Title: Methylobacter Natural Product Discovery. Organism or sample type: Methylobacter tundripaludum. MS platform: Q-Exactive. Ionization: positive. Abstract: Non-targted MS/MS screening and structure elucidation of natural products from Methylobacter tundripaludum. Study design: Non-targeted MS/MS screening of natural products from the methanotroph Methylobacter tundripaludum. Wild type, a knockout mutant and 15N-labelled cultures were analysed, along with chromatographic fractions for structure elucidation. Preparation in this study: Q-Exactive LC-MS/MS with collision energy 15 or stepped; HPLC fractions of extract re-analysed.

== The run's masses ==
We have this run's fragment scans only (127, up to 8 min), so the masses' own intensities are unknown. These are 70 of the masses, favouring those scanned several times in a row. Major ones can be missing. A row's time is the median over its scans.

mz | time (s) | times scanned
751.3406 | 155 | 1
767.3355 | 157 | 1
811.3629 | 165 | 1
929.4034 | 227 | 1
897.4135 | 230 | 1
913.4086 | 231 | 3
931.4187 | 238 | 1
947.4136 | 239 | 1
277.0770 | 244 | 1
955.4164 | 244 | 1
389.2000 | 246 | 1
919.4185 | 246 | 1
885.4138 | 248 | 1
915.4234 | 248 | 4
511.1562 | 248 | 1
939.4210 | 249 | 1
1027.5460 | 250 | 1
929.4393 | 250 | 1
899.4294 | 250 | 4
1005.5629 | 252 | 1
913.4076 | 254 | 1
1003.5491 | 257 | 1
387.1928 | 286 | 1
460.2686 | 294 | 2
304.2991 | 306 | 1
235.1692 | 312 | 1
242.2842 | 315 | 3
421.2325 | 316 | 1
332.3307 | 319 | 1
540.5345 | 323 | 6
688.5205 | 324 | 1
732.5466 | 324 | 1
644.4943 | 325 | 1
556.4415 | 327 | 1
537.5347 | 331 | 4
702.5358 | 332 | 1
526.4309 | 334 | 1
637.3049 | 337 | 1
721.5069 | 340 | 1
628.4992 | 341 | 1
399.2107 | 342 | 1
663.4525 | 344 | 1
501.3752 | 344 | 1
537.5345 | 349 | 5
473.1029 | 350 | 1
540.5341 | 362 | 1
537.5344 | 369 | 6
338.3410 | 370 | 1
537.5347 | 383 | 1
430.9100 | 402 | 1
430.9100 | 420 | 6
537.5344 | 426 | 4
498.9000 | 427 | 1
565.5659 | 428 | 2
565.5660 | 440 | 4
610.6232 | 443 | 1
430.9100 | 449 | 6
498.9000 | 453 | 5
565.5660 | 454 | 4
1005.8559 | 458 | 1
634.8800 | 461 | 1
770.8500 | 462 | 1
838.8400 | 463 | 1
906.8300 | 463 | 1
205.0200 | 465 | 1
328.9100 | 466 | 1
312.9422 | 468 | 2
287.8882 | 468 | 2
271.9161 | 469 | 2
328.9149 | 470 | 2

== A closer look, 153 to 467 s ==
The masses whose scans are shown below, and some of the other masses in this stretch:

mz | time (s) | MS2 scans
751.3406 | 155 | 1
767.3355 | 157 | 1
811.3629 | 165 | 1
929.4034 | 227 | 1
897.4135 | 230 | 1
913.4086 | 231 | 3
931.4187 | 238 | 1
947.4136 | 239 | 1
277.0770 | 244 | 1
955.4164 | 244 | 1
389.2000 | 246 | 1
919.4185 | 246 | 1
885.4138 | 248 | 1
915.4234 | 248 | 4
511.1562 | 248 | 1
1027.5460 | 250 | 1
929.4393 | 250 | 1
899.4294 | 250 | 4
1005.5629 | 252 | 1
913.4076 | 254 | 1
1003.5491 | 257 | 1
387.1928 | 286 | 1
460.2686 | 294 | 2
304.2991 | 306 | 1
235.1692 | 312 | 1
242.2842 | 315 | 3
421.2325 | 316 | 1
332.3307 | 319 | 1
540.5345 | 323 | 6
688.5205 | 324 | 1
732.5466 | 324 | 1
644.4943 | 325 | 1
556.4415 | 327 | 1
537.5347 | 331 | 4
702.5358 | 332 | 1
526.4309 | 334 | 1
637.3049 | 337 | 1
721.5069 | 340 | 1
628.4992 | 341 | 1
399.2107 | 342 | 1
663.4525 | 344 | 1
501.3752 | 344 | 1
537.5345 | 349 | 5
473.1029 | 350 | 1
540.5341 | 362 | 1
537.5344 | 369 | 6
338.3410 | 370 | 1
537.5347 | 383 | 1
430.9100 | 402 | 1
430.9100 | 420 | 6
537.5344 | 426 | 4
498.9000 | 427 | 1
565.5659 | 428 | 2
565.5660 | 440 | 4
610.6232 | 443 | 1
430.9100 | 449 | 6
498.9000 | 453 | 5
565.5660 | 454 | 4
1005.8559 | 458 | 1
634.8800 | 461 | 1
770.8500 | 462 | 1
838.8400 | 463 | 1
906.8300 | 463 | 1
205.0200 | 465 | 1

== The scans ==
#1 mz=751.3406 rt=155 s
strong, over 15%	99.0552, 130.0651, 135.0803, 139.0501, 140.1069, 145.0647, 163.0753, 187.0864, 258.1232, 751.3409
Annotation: By mass alone: 139.0501 C6H7N2O2+, 130.0651 C9H8N+, 99.0552 C4H7N2O+. Commonly read as 130.0651 (indole methylene), though other structures fit.

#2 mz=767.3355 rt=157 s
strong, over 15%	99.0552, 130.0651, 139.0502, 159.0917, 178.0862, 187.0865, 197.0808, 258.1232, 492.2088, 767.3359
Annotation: Tentative composition C36H47N8O11+. Estimated probability 0.57.
Peak formulas, by exact mass:
  99.0552 = C4H7N2O+
  130.0651 = C9H8N+
  139.0502 = C6H7N2O2+
  159.0917 = C10H11N2+
  178.0862 = C10H12NO2+
  187.0865 = C11H11N2O+
  197.0808 = C10H13O4+
  258.1232 = C14H16N3O2+
  492.2088 = C22H30N5O8+
  767.3359 = C36H47N8O11+ precursor

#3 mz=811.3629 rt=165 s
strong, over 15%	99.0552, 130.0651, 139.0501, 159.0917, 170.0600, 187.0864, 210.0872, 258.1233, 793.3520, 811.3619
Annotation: Precursor loses H2O to 793.3520. By mass alone: 159.0917 C10H11N2+, 139.0501 C6H7N2O2+, 130.0651 C9H8N+, 99.0552 C4H7N2O+. Commonly read as 159.0917 (tryptophan immonium), 130.0651 (indole methylene), though other structures fit.

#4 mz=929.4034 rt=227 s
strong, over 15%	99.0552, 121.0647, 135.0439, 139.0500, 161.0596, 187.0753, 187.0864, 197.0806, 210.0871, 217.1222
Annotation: Likely formula C46H56N8O13 ([M+H]+, ion C46H57N8O13+). Estimated probability 0.82.
Peak formulas, by exact mass:
  99.0552 = C4H7N2O+
  121.0647 = C8H9O+
  135.0439 = C8H7O2+
  139.0500 = C6H7N2O2+
  161.0596 = C10H9O2+
  187.0753 = C12H11O2+
  187.0864 = C11H11N2O+
  197.0806 = C10H13O4+
  210.0871 = C9H12N3O3+
  217.1222 = C14H17O2+

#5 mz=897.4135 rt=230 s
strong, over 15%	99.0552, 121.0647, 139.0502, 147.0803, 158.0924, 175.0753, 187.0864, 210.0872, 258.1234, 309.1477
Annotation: Tentative composition C46H57N8O11+. Estimated probability 0.59.
Peak formulas, by exact mass:
  99.0552 = C4H7N2O+
  121.0647 = C8H9O+
  139.0502 = C6H7N2O2+
  147.0803 = C10H11O+
  158.0924 = C6H12N3O2+
  175.0753 = C11H11O2+
  187.0864 = C11H11N2O+
  210.0872 = C9H12N3O3+
  258.1234 = C14H16N3O2+
  309.1477 = C20H21O3+

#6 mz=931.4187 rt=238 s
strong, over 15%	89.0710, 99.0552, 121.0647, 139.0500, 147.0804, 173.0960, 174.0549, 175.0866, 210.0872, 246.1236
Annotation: By mass alone: 139.0500 C6H7N2O2+, 99.0552 C4H7N2O+, 89.0710 C3H9N2O+.

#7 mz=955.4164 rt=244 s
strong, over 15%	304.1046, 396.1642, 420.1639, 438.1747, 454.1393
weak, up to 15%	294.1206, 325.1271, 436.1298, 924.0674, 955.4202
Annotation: Tentative composition C46H60N8NaO13+. Estimated probability 0.57.

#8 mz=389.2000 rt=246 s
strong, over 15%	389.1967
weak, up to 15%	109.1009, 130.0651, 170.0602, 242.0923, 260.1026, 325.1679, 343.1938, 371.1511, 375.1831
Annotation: By mass alone: 130.0651 C9H8N+, 109.1009 C8H13+. Commonly read as 130.0651 (indole methylene), though other structures fit.

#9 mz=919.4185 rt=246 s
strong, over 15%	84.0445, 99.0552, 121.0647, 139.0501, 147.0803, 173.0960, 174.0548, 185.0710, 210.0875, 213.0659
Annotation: Tentative composition C45H59N8O13+. Estimated probability 0.50.
Peak formulas, by exact mass:
  84.0445 = C4H6NO+
  99.0552 = C4H7N2O+
  121.0647 = C8H9O+
  139.0501 = C6H7N2O2+
  147.0803 = C10H11O+
  173.0960 = C12H13O+
  174.0548 = C10H8NO2+
  185.0710 = C11H9N2O+
  210.0875 = C9H12N3O3+
  213.0659 = C12H9N2O2+

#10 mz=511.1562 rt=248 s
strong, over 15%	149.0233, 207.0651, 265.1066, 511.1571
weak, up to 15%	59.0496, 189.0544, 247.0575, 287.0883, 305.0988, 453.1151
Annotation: Tentatively CC(O)COC(=O)c1ccc(C(=O)OCC(C)OC(=O)c2ccc(C(=O)OCC(C)O)cc2)cc1 or a related isomer (C25H28O10, [M+Na]+). Estimated probability 0.50.
Peak formulas, by exact mass:
  59.0496 = C3H7O+
  149.0233 = C8H5O3+
  189.0544 = C11H9O3+
  207.0651 = C11H11O4+
  247.0575 = C11H12NaO5+
  265.1066 = C14H17O5+
  287.0883 = C14H16NaO5+
  305.0988 = C14H18NaO6+
  453.1151 = C22H22NaO9+ (C3H6O lost)
  511.1571 = C25H28NaO10+ precursor
Chance of each structure for C25H28O10 [M+Na]+:
  25% CC(O)COC(=O)c1ccc(C(=O)OCC(C)OC(=O)c2ccc(C(=O)OCC(C)O)cc2)cc1
  6% CC(O)COC(=O)c1ccccc1C(=O)OCC(C)OC(=O)c1ccccc1C(=O)OCC(C)O (in silico)
  69% none of these

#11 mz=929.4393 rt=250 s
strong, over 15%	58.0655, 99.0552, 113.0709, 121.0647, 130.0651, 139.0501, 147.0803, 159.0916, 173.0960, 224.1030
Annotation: By mass alone: 159.0916 C10H11N2+, 139.0501 C6H7N2O2+, 130.0651 C9H8N+, 113.0709 C5H9N2O+, 99.0552 C4H7N2O+, 58.0655 C3H8N+. Commonly read as 159.0916 (tryptophan immonium), 130.0651 (indole methylene), though other structures fit.

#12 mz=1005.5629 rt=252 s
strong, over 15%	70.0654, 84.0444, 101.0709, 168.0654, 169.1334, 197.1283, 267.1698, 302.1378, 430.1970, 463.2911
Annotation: By mass alone: 101.0709 C4H9N2O+, 84.0444 C4H6NO+, 70.0654 C4H8N+. Commonly read as 84.0444 (glutamate or glutamine fragment), 70.0654 (proline immonium), though other structures fit.

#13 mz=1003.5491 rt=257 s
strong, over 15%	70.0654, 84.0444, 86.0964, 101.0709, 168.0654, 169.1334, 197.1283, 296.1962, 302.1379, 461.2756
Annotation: By mass alone: 101.0709 C4H9N2O+, 86.0964 C5H12N+, 84.0444 C4H6NO+, 70.0654 C4H8N+. Commonly read as 86.0964 (leucine or isoleucine immonium), 84.0444 (glutamate or glutamine fragment), 70.0654 (proline immonium), though other structures fit.

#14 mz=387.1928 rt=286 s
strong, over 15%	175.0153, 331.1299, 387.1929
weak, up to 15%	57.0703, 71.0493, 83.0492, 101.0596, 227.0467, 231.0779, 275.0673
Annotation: Tentative composition C21H27N2O5+. Estimated probability 0.75.
Peak formulas, by exact mass:
  57.0703 = C4H9+
  71.0493 = C4H7O+
  83.0492 = C5H7O+
  101.0596 = C5H9O2+
  275.0673 = C13H11N2O5+
  331.1299 = C17H19N2O5+ (C4H8 lost)
  387.1929 = C21H27N2O5+ precursor

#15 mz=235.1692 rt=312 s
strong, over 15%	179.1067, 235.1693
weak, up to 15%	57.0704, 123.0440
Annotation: Tentatively 3,5-Ditert-butyl-4-hydroxybenzaldehyde, CC(C)(C)c1cc(C=O)cc(C(C)(C)C)c1O or a related isomer (C15H22O2, [M+H]+). Estimated probability 0.59.
Peak formulas, by exact mass:
  57.0704 = C4H9+
  123.0440 = C7H7O2+
  179.1067 = C11H15O2+ (C4H8 lost)
  235.1693 = C15H23O2+ precursor
Chance of each structure for C15H22O2 [M+H]+:
  44% 3,5-Ditert-butyl-4-hydroxybenzaldehyde, CC(C)(C)c1cc(C=O)cc(C(C)(C)C)c1O
  6% 3,5-Di-tert-butylsalicylaldehyde, CC(C)(C)c1cc(C=O)c(O)c(C(C)(C)C)c1
  50% none of these

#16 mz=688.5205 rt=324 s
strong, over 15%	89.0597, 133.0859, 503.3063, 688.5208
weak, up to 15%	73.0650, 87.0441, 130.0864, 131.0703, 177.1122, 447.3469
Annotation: Likely formula C34H70O12 ([M+NH4]+, ion C34H74NO12+). Estimated probability 0.88. Likely class: Organooxygen compounds.
Peak formulas, by exact mass:
  87.0441 = C4H7O2+
  89.0597 = C4H9O2+
  133.0859 = C6H13O3+
  177.1122 = C8H17O4+
  503.3063 = C22H47O12+
  688.5208 = C34H74NO12+ precursor
Chance of each structure for C34H70O12 [M+NH4]+:
  36% CCCCCCCCCCCCOCCOCCOCCOCCOCCOCCOCCOCCOCCOCCOCCO
  4% CCCCCCCCCCC(C)OCCOCCOCCOCCOCCOCCOCCOCCOCCOCCOCCO (in silico)
  60% none of these

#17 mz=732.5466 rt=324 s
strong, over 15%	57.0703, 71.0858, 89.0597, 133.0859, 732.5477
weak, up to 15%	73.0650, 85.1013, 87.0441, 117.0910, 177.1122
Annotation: Tentatively CCCCCCCCCCCCOCCOCCOCCOCCOCCOCCOCCOCCOCCOCCOCCOCCO or a related isomer (C36H74O13, [M+NH4]+). Estimated probability 0.54. Likely class: Organooxygen compounds.
Peak formulas, by exact mass:
  57.0703 = C4H9+
  71.0858 = C5H11+
  73.0650 = C4H9O+
  85.1013 = C6H13+
  87.0441 = C4H7O2+
  89.0597 = C4H9O2+
  117.0910 = C6H13O2+
  133.0859 = C6H13O3+
  177.1122 = C8H17O4+
  732.5477 = C36H78NO13+ precursor

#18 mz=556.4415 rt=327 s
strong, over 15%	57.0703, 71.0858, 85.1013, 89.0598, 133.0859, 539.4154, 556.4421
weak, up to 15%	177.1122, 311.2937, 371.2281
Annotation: [M+NH4]+ of C28H58O9; probably Octaethylene glycol monododecyl ether, CCCCCCCCCCCCOCCOCCOCCOCCOCCOCCOCCOCCO or a near isomer. Estimated probability 0.73. Likely class: Organooxygen compounds.
Peak formulas, by exact mass:
  57.0703 = C4H9+
  71.0858 = C5H11+
  85.1013 = C6H13+
  89.0598 = C4H9O2+
  133.0859 = C6H13O3+
  177.1122 = C8H17O4+
  371.2281 = C16H35O9+
  539.4154 = C28H59O9+ (NH3 lost)
  556.4421 = C28H62NO9+ precursor

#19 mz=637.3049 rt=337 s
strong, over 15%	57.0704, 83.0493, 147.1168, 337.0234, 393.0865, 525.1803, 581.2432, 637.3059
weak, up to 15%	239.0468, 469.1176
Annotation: Tentative composition C33H51O8P2+. Estimated probability 0.66.
Peak formulas, by exact mass:
  57.0704 = C4H9+
  83.0493 = C5H7O+
  147.1168 = C11H15+
  239.0468 = C11H12O4P+
  337.0234 = C11H15O8P2+
  393.0865 = C15H23O8P2+
  469.1176 = C21H27O8P2+
  525.1803 = C25H35O8P2+
  581.2432 = C29H43O8P2+ (C4H8 lost)
  637.3059 = C33H51O8P2+ precursor
Chance of each structure for C33H50O8P2 [M+H]+:
  49% CC(C)(C)c1ccc(OP2(=O)OCC3(CO2)COP(=O)(Oc2ccc(C(C)(C)C)cc2C(C)(C)C)OC3)c(C(C)(C)C)c1
  51% none of these

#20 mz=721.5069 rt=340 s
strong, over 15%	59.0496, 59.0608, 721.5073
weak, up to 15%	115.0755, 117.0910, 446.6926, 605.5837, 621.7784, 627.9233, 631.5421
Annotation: By mass alone: 115.0755 C6H11O2+, 59.0608 C2H7N2+, 59.0496 C3H7O+.

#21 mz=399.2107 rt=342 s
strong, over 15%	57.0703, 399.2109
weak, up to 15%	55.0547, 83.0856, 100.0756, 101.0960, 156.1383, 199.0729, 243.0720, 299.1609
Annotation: By mass alone: 83.0856 C6H11+, 57.0703 C4H9+, 55.0547 C4H7+.

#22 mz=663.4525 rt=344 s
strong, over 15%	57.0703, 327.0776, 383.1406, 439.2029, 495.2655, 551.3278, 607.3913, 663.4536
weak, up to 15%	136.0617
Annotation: [M+H]+ of C42H63O4P; probably Tris(2,4-di-tert-butylphenyl)phosphate, CC(C)(C)c1ccc(OP(=O)(Oc2ccc(C(C)(C)C)cc2C(C)(C)C)Oc2ccc(C(C)(C)C)cc2C(C)(C)C)c(C(C)(C)C)c1 or a near isomer. Estimated probability 0.79. Likely class: Organic phosphoric acids and derivatives.
Peak formulas, by exact mass:
  57.0703 = C4H9+
  327.0776 = C18H16O4P+
  383.1406 = C22H24O4P+
  439.2029 = C26H32O4P+
  495.2655 = C30H40O4P+
  551.3278 = C34H48O4P+
  607.3913 = C38H56O4P+ (C4H8 lost)
  663.4536 = C42H64O4P+ precursor
Chance of each structure for C42H63O4P [M+H]+:
  31% Tris(2,4-di-tert-butylphenyl)phosphate, CC(C)(C)c1ccc(OP(=O)(Oc2ccc(C(C)(C)C)cc2C(C)(C)C)Oc2ccc(C(C)(C)C)cc2C(C)(C)C)c(C(C)(C)C)c1
  5% tris(3,5-ditert-butylphenyl) phosphate, CC(C)(C)c1cc(OP(=O)(Oc2cc(C(C)(C)C)cc(C(C)(C)C)c2)Oc2cc(C(C)(C)C)cc(C(C)(C)C)c2)cc(C(C)(C)C)c1
  5% tris[2-(2,4,4-trimethylpentan-2-yl)phenyl] phosphate, CC(C)(C)CC(C)(C)c1ccccc1OP(=O)(Oc1ccccc1C(C)(C)CC(C)(C)C)Oc1ccccc1C(C)(C)CC(C)(C)C
  59% none of these

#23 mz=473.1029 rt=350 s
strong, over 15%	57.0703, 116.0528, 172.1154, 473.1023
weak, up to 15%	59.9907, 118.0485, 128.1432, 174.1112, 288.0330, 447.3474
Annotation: By mass alone: 128.1432 C8H18N+, 57.0703 C4H9+.

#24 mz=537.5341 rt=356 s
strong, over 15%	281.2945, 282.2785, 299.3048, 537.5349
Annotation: [M+H]+ of C34H68N2O2; probably N-[2-(hexadecanoylamino)ethyl]hexadecanamide, CCCCCCCCCCCCCCCC(=O)NCCNC(=O)CCCCCCCCCCCCCCC or a near isomer. Estimated probability 0.73. Likely class: Fatty Acyls.
Peak formulas, by exact mass:
  281.2945 = C18H37N2+
  282.2785 = C18H36NO+
  299.3048 = C18H39N2O+
  537.5349 = C34H69N2O2+ precursor

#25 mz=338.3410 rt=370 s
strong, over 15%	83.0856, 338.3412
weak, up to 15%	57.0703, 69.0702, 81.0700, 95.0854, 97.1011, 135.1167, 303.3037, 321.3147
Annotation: Likely formula C22H43NO ([M+H]+, ion C22H44NO+). Estimated probability 0.96. Likely class: Fatty Acyls.
Peak formulas, by exact mass:
  57.0703 = C4H9+
  69.0702 = C5H9+
  81.0700 = C6H9+
  83.0856 = C6H11+
  95.0854 = C7H11+
  97.1011 = C7H13+
  135.1167 = C10H15+
  303.3037 = C22H39+ (H2O + NH3 lost)
  321.3147 = C22H41O+ (NH3 lost)
  338.3412 = C22H44NO+ precursor

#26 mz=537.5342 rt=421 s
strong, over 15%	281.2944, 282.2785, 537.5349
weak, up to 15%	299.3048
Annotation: [M+H]+ of C34H68N2O2; probably N-[2-(hexadecanoylamino)ethyl]hexadecanamide, CCCCCCCCCCCCCCCC(=O)NCCNC(=O)CCCCCCCCCCCCCCC or a near isomer. Estimated probability 0.73. Likely class: Fatty Acyls.
Peak formulas, by exact mass:
  281.2944 = C18H37N2+
  282.2785 = C18H36NO+
  299.3048 = C18H39N2O+
  537.5349 = C34H69N2O2+ precursor

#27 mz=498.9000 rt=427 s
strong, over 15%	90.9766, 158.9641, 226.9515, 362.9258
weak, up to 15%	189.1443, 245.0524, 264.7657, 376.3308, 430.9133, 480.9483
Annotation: Reads as salt cluster ion. Estimated probability 0.80.

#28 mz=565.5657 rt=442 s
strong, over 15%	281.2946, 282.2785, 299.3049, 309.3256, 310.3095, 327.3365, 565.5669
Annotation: Tentatively N-[2-(hexadecanoylamino)ethyl]octadecanamide, CCCCCCCCCCCCCCCCCC(=O)NCCNC(=O)CCCCCCCCCCCCCCC or a related isomer (C36H72N2O2, [M+H]+). Estimated probability 0.52. Likely class: Fatty Acyls.
Peak formulas, by exact mass:
  281.2946 = C18H37N2+
  282.2785 = C18H36NO+
  299.3049 = C18H39N2O+
  309.3256 = C20H41N2+
  310.3095 = C20H40NO+
  327.3365 = C20H43N2O+
  565.5669 = C36H73N2O2+ precursor

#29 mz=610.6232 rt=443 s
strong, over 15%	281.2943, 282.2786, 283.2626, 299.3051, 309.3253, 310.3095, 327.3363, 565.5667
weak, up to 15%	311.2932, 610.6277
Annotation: Tentative composition C38H80N3O2+. This ion alone may not settle the call. Estimated probability 0.58.
Peak formulas, by exact mass:
  281.2943 = C18H37N2+
  282.2786 = C18H36NO+
  283.2626 = C18H35O2+
  299.3051 = C18H39N2O+
  309.3253 = C20H41N2+
  310.3095 = C20H40NO+
  327.3363 = C20H43N2O+
  565.5667 = C36H73N2O2+ (C2H7N lost)
  610.6277 = C38H80N3O2+ precursor

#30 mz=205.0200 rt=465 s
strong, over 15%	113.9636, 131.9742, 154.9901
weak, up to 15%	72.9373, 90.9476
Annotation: Reads as inorganic or metal-containing ion. Estimated probability 0.80.

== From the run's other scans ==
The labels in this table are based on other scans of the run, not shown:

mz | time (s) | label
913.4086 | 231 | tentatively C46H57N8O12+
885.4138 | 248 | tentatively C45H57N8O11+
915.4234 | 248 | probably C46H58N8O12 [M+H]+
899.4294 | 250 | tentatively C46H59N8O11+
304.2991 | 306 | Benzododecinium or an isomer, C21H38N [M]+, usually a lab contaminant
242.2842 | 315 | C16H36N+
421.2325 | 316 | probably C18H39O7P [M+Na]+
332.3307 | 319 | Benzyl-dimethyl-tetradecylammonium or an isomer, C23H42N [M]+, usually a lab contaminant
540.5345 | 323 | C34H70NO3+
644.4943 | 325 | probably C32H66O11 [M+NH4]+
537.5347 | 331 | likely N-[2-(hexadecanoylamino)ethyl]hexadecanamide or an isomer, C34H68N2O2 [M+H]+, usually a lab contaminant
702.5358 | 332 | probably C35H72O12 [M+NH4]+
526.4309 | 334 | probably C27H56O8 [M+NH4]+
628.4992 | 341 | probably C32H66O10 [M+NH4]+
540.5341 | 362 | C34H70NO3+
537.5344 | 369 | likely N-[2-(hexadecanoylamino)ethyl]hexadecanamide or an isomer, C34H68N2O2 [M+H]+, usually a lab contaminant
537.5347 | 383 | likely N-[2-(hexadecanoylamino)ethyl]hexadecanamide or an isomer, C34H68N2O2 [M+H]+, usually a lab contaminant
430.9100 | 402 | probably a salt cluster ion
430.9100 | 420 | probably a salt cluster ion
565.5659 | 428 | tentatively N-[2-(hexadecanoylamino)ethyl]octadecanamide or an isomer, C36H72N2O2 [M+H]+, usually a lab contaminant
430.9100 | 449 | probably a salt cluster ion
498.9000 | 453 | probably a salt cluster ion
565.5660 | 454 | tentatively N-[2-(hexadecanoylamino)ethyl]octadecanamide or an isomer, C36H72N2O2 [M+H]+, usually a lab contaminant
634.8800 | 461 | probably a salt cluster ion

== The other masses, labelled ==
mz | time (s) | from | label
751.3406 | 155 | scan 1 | no label
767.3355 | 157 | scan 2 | tentatively C36H47N8O11+
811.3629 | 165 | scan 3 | no label
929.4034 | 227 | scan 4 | probably C46H56N8O13 [M+H]+
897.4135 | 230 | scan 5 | tentatively C46H57N8O11+
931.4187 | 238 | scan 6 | no label
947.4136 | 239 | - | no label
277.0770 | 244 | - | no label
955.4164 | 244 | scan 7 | tentatively C46H60N8NaO13+
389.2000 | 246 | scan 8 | no label
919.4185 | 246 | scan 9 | tentatively C45H59N8O13+
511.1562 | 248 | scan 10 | tentatively CC(O)COC(=O)c1ccc(C(=O)OCC(C)OC(=O)c2ccc(C(=O)OCC(C)O)cc2)cc1 or an isomer, C25H28O10 [M+Na]+, usually a lab contaminant
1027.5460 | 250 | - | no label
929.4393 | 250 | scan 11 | no label
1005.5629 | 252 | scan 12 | no label
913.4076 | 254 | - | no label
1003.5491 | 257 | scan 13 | no label
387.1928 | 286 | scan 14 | tentatively C21H27N2O5+
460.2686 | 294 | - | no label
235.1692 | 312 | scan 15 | tentatively 3,5-Ditert-butyl-4-hydroxybenzaldehyde or an isomer, C15H22O2 [M+H]+, usually a lab contaminant
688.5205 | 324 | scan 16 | probably C34H70O12 [M+NH4]+
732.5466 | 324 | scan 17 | tentatively CCCCCCCCCCCCOCCOCCOCCOCCOCCOCCOCCOCCOCCOCCOCCOCCO or an isomer, C36H74O13 [M+NH4]+, usually a lab contaminant
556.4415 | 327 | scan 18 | likely Octaethylene glycol monododecyl ether or an isomer, C28H58O9 [M+NH4]+, usually a lab contaminant
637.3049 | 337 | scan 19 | tentatively C33H51O8P2+
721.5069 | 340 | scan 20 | no label
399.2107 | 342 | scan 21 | no label
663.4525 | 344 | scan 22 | likely Tris(2,4-di-tert-butylphenyl)phosphate or an isomer, C42H63O4P [M+H]+, usually a lab contaminant
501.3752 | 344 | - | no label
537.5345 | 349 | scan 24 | likely N-[2-(hexadecanoylamino)ethyl]hexadecanamide or an isomer, C34H68N2O2 [M+H]+, usually a lab contaminant
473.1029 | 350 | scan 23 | no label
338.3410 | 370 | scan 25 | probably C22H43NO [M+H]+
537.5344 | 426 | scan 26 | likely N-[2-(hexadecanoylamino)ethyl]hexadecanamide or an isomer, C34H68N2O2 [M+H]+, usually a lab contaminant
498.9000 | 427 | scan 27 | probably a salt cluster ion
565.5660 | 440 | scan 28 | tentatively N-[2-(hexadecanoylamino)ethyl]octadecanamide or an isomer, C36H72N2O2 [M+H]+, usually a lab contaminant
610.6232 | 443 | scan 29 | tentatively C38H80N3O2+
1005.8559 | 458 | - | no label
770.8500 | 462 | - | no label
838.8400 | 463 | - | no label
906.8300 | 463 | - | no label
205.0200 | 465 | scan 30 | probably an inorganic or metal-containing ion